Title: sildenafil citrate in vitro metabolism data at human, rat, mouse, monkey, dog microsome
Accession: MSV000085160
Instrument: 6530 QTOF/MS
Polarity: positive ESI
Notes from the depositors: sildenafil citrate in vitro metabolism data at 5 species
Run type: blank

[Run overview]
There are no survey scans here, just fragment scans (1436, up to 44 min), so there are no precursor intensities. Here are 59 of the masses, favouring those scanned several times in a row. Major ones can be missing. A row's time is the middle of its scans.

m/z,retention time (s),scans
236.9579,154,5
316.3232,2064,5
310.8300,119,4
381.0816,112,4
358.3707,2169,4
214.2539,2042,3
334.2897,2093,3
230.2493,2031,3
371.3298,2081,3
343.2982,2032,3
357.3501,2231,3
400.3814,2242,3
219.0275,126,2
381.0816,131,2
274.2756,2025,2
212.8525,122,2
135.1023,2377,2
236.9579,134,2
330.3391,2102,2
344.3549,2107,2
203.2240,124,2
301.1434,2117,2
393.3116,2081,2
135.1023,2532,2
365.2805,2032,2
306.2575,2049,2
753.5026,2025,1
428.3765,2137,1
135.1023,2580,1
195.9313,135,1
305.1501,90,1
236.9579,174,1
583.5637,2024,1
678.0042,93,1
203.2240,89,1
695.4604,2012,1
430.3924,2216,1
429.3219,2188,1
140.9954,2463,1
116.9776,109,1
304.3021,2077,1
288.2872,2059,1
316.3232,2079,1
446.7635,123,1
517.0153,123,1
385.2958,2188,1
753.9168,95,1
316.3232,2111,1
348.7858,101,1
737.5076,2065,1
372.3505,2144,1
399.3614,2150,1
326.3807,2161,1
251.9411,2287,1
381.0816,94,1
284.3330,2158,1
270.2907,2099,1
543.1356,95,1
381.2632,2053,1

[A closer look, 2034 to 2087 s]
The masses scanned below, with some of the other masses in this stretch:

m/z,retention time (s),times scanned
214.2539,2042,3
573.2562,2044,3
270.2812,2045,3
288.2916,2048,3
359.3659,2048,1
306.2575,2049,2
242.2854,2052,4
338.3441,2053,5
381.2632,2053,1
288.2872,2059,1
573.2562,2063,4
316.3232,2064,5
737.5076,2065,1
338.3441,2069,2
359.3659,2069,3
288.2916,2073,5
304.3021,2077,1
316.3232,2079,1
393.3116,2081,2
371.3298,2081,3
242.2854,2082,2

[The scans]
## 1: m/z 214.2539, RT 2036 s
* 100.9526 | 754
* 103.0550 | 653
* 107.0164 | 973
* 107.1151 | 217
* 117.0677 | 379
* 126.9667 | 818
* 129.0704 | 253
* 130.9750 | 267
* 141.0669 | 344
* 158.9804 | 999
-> Best ion formula, uncertain: C14H32N+. Some main peaks are unassigned, so the spectrum may be mixed.

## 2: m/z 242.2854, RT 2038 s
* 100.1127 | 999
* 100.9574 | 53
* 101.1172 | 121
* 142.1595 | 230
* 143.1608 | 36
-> [M]+ of C16H36N; best candidate, uncertain: Tetrabutylammonium, CCCC[N+](CCCC)(CCCC)CCCC. The call may need more than this one scan. Confidence 0.54.
Candidates for C16H36N [M]+, with the chance of each: Tetrabutylammonium, CCCC[N+](CCCC)(CCCC)CCCC 54%; other 46%
Fragment ions: m/z 100.1127 C6H14N+; m/z 142.1595 C9H20N+

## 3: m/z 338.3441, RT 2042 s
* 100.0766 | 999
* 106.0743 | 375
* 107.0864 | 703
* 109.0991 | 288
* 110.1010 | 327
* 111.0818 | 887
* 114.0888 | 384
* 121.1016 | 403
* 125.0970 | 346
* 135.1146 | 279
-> Best ion formula, uncertain: C22H44NO+.

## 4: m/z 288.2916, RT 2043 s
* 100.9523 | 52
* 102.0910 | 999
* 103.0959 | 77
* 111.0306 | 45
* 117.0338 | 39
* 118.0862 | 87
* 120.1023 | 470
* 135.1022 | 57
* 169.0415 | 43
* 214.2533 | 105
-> Likely formula C17H38NO2 ([M]+, ion C17H38NO2+). Confidence 0.92.
Candidates for C17H38NO2 [M]+, with the chance of each: dodecyl-bis(2-hydroxyethyl)-methylazanium, CCCCCCCCCCCC[N+](C)(CCO)CCO 24%; 2,3-dihydroxypropyl-dodecyl-dimethylazanium, CCCCCCCCCCCC[N+](C)(C)CC(O)CO 16%; other 60%
Fragment ions: m/z 102.0910 C5H12NO+; m/z 118.0862 C5H12NO2+; m/z 120.1023 C5H14NO2+; m/z 214.2533 C14H32N+ (C3H6O2 lost)

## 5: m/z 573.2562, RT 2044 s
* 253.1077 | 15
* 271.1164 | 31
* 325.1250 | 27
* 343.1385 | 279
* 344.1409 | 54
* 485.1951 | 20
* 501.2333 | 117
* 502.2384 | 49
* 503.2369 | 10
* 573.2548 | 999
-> Candidate ion formulas, none certain: C32H37N4O4S+ 0.11. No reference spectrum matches.

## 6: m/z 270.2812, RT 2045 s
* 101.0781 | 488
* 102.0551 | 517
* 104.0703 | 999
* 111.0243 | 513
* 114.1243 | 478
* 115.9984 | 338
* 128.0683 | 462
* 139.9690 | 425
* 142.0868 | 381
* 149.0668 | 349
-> No formula scored well. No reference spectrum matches.

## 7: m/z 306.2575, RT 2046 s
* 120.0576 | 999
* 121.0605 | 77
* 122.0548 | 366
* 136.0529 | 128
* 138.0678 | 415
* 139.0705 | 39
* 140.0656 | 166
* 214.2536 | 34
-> [M]+ of C17H37ClNO; probably (3-chloro-2-hydroxypropyl)-dodecyl-dimethylazanium, CCCCCCCCCCCC[N+](C)(C)CC(O)CCl or a near isomer. Confidence 0.74.
Fragment ions: m/z 120.0576 C5H11ClN+; m/z 136.0529 C5H11ClNO+; m/z 138.0678 C5H13ClNO+

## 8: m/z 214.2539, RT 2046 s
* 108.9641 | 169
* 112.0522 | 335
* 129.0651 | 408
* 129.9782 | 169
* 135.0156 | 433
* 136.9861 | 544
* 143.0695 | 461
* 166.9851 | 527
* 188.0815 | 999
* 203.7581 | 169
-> Best ion formula, uncertain: C14H32N+. Some main peaks are unassigned, so the spectrum may be mixed.

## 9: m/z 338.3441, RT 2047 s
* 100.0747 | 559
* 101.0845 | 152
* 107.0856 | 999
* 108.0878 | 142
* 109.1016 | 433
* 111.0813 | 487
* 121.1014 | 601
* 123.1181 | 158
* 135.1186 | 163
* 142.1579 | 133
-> Best ion formula, uncertain: C22H44NO+. Confidence 0.66.
Fragment ions: m/z 107.0856 C8H11+; m/z 109.1016 C8H13+; m/z 111.0813 C7H11O+; m/z 121.1014 C9H13+; m/z 123.1181 C9H15+

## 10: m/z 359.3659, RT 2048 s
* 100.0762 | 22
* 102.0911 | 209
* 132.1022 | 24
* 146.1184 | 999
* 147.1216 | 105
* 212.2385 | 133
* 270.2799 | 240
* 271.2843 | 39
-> Candidate ion formulas, none certain: C21H47N2O2+ 0.10. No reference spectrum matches.

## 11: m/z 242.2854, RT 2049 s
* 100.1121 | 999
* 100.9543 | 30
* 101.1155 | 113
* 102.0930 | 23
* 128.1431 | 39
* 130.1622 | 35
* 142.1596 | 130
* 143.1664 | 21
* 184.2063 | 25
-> [M]+ of C16H36N; best candidate, uncertain: Tetrabutylammonium, CCCC[N+](CCCC)(CCCC)CCCC. Confidence 0.59.
Candidates for C16H36N [M]+, with the chance of each: Tetrabutylammonium, CCCC[N+](CCCC)(CCCC)CCCC 59%; other 41%
Fragment ions: m/z 100.1121 C6H14N+; m/z 142.1596 C9H20N+

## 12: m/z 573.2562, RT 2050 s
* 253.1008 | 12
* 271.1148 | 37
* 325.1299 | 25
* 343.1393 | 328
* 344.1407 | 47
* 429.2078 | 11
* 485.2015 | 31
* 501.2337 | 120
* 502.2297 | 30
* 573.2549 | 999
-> Candidate ion formulas, none certain: C32H37N4O4S+ 0.09. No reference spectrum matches.

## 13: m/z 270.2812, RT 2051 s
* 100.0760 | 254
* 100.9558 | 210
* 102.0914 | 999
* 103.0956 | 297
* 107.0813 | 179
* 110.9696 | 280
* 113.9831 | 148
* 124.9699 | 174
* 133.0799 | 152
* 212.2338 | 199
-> No formula scored well. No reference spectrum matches.

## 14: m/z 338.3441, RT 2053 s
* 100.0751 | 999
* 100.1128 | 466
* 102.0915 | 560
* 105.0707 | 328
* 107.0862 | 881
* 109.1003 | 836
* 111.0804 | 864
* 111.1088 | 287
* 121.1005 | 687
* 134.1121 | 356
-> No formula scored well. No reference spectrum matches.

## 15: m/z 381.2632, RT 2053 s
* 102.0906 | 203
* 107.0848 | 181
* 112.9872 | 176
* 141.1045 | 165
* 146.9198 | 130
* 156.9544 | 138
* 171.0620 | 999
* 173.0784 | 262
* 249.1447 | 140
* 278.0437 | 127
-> No formula scored well. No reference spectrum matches.

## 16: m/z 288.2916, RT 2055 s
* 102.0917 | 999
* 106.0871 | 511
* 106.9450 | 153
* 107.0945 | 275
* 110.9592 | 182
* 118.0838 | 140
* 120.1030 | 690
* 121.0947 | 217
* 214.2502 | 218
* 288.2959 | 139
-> Best ion formula, uncertain: C17H38NO2+. Confidence 0.66.
Candidates for C17H34O2 [M+NH4]+, with the chance of each: Methyl hexadecanoate, CCCCCCCCCCCCCCCC(=O)OC 9%; FA 17:0, CCCCCCCCCCCCCCCCC(=O)O 5%; other 86%
Fragment ions: m/z 102.0917 C5H12NO+; m/z 106.0871 C4H12NO2+; m/z 120.1030 C5H14NO2+

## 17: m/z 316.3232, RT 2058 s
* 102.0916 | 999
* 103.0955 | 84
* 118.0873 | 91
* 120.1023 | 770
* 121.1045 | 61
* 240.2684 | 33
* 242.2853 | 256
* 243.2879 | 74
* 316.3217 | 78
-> [M]+ of C19H42NO2; a weak lead is 2,3-dihydroxypropyl-dimethyl-tetradecylazanium, CCCCCCCCCCCCCC[N+](C)(C)CC(O)CO or something close to it. Confidence 0.51. Likely class: Organonitrogen compounds.
Candidates for C19H42NO2 [M]+, with the chance of each: 2,3-dihydroxypropyl-dimethyl-tetradecylazanium, CCCCCCCCCCCCCC[N+](C)(C)CC(O)CO 39%; other 61%
Fragment ions: m/z 102.0916 C5H12NO+; m/z 118.0873 C5H12NO2+; m/z 120.1023 C5H14NO2+; m/z 242.2853 C16H36N+ (C3H6O2 lost); m/z 316.3217 C19H42NO2+ (precursor)

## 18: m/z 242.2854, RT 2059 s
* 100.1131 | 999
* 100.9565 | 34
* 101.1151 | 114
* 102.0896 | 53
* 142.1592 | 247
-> [M]+ of C16H36N; best candidate, uncertain: Tetrabutylammonium, CCCC[N+](CCCC)(CCCC)CCCC. The call may need more than this one scan. Confidence 0.54.
Candidates for C16H36N [M]+, with the chance of each: Tetrabutylammonium, CCCC[N+](CCCC)(CCCC)CCCC 54%; other 46%
Fragment ions: m/z 100.1131 C6H14N+; m/z 142.1592 C9H20N+

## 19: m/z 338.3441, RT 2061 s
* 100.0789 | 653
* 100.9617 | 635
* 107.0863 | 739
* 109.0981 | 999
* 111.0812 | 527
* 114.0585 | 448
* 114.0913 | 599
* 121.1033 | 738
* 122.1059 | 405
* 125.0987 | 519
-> No formula scored well. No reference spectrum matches.

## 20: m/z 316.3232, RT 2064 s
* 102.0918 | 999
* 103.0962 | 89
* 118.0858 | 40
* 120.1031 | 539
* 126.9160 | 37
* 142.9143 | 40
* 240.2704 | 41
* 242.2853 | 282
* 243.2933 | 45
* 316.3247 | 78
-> [M]+ of C19H42NO2; a weak lead is 2,3-dihydroxypropyl-dimethyl-tetradecylazanium, CCCCCCCCCCCCCC[N+](C)(C)CC(O)CO or something close to it. Confidence 0.51.
Candidates for C19H42NO2 [M]+, with the chance of each: 2,3-dihydroxypropyl-dimethyl-tetradecylazanium, CCCCCCCCCCCCCC[N+](C)(C)CC(O)CO 39%; other 61%
Fragment ions: m/z 102.0918 C5H12NO+; m/z 118.0858 C5H12NO2+; m/z 120.1031 C5H14NO2+; m/z 240.2704 C16H34N+ (C3H8O2 lost); m/z 242.2853 C16H36N+ (C3H6O2 lost); m/z 316.3247 C19H42NO2+ (precursor)

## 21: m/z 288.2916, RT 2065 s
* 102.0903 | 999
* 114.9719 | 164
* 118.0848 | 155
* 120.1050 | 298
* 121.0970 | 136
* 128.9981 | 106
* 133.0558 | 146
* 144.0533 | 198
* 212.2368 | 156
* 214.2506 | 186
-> Best ion formula, uncertain: C17H38NO2+. A better scan would help confirm this.

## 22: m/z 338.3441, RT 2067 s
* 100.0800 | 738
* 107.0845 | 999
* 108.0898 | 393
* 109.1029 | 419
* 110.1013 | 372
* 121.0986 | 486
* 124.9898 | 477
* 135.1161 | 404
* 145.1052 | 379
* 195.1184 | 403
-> No formula scored well. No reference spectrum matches.

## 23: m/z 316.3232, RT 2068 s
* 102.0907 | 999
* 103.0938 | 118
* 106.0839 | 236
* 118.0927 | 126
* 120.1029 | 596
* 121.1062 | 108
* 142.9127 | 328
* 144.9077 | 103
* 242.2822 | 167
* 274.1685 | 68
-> Best ion formula, uncertain: C19H42NO2+. A better scan would help confirm this.

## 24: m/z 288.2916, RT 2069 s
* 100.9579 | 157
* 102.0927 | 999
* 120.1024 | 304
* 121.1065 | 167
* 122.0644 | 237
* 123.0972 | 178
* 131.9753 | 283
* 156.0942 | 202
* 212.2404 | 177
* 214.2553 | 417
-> No formula scored well. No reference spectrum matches.

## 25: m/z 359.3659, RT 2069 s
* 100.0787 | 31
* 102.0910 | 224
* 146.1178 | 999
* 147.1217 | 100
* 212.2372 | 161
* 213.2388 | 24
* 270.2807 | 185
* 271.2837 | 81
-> Candidate ion formulas, none certain: C21H47N2O2+ 0.11. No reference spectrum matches.

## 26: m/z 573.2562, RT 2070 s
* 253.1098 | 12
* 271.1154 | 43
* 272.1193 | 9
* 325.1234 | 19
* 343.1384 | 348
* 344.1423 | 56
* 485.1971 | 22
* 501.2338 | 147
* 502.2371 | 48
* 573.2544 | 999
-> Candidate ion formulas, none certain: C32H37N4O4S+ 0.09. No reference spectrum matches.

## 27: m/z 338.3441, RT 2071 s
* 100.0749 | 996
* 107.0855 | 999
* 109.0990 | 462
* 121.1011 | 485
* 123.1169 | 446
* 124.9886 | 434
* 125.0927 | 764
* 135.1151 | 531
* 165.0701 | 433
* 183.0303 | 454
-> No formula scored well. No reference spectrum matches.

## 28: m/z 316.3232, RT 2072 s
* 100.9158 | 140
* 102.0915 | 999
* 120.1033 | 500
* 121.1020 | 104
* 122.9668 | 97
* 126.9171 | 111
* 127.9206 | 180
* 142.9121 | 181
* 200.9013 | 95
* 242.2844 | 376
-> Best ion formula, uncertain: C19H42NO2+. A better scan would help confirm this. Confidence 0.84.
Candidates for C19H38O2 [M+NH4]+, with the chance of each: FA 19:0, CCCCCCCCCCCCCCCCCCC(=O)O 17%; Methyl stearate, CCCCCCCCCCCCCCCCCC(=O)OC 3%; other 80%
Fragment ions: m/z 102.0915 C5H12NO+; m/z 120.1033 C5H14NO2+; m/z 121.1020 C9H13+; m/z 242.2844 C16H36N+ (C3H6O2 lost)

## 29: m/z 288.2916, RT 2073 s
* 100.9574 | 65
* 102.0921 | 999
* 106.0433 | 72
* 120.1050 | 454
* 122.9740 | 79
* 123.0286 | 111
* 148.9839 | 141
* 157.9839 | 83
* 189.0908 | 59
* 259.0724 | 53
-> Best ion formula, uncertain: C17H38NO2+. Confidence 0.66.
Fragment ions: m/z 102.0921 C5H12NO+

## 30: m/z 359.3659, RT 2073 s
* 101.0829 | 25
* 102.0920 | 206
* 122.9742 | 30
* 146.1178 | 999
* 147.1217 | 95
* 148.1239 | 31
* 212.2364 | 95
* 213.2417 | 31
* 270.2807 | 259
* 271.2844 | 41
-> Candidate ion formulas, none certain: C21H47N2O2+ 0.12. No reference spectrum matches.

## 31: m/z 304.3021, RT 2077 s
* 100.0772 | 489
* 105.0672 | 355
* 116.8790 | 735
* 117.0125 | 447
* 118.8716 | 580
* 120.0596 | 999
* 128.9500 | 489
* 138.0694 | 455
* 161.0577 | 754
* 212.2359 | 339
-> No formula scored well. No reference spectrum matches.

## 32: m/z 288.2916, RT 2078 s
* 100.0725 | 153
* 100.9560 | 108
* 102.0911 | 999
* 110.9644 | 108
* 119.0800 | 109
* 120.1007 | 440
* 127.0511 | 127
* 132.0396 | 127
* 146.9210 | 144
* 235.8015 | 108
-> Best ion formula, uncertain: C17H38NO2+.

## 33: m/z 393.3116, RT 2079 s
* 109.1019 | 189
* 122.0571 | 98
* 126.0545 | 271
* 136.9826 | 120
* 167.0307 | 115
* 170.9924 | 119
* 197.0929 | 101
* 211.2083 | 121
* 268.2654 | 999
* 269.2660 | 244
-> No formula scored well. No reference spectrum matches.

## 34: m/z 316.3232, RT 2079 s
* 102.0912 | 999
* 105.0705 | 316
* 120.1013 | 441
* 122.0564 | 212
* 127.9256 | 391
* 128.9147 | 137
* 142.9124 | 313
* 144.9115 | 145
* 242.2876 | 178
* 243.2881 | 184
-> No formula scored well. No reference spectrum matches.

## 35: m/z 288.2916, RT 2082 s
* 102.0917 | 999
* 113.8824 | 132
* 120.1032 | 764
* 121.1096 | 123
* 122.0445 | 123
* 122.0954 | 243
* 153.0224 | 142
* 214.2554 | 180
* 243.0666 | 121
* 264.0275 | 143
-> Best ion formula, uncertain: C17H38NO2+.

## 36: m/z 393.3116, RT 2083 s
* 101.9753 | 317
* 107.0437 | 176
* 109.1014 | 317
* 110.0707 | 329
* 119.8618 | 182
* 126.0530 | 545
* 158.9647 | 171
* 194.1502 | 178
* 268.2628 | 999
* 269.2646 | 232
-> No formula scored well. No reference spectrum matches.

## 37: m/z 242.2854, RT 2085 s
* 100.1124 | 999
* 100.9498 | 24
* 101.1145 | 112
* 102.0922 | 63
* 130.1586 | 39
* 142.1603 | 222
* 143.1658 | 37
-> Candidate ion formulas, none certain: C16H36N+ 0.17. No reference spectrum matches.

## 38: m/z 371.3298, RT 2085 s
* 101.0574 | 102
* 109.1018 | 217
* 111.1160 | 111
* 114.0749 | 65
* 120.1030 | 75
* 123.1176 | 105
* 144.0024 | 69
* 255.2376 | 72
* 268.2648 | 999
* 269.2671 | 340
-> No formula scored well. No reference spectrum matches.

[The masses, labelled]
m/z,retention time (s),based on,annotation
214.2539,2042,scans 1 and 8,tentatively C14H32N+ (the spectrum may be mixed)
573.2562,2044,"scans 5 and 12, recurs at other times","unknown (perhaps background, or a peak's tail)"
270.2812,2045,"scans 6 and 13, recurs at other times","unknown (perhaps background, or a peak's tail)"
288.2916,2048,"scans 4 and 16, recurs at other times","probably C17H38NO2 [M]+ (perhaps background, or a peak's tail)"
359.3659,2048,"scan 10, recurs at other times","unknown (perhaps background, or a peak's tail)"
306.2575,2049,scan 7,"likely (3-chloro-2-hydroxypropyl)-dodecyl-dimethylazanium or an isomer, C17H37ClNO [M]+, usually a lab contaminant"
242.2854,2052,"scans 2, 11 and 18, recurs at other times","tentatively Tetrabutylammonium, C16H36N [M]+, usually a lab contaminant (perhaps background, or a peak's tail)"
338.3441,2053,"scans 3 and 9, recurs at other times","tentatively C22H44NO+ (perhaps background, or a peak's tail)"
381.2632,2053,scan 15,unknown
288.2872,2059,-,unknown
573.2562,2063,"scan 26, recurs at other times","unknown (perhaps background, or a peak's tail)"
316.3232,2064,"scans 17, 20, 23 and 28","tentatively 2,3-dihydroxypropyl-dimethyl-tetradecylazanium or an isomer, C19H42NO2 [M]+"
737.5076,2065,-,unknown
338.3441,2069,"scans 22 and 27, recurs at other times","unknown (perhaps background, or a peak's tail)"
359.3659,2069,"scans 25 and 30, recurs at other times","unknown (perhaps background, or a peak's tail)"
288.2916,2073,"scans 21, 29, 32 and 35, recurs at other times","tentatively C17H38NO2+ (perhaps background, or a peak's tail)"
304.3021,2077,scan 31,unknown
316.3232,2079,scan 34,unknown
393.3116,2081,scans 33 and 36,unknown
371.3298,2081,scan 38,unknown
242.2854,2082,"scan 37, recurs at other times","unknown (perhaps background, or a peak's tail)"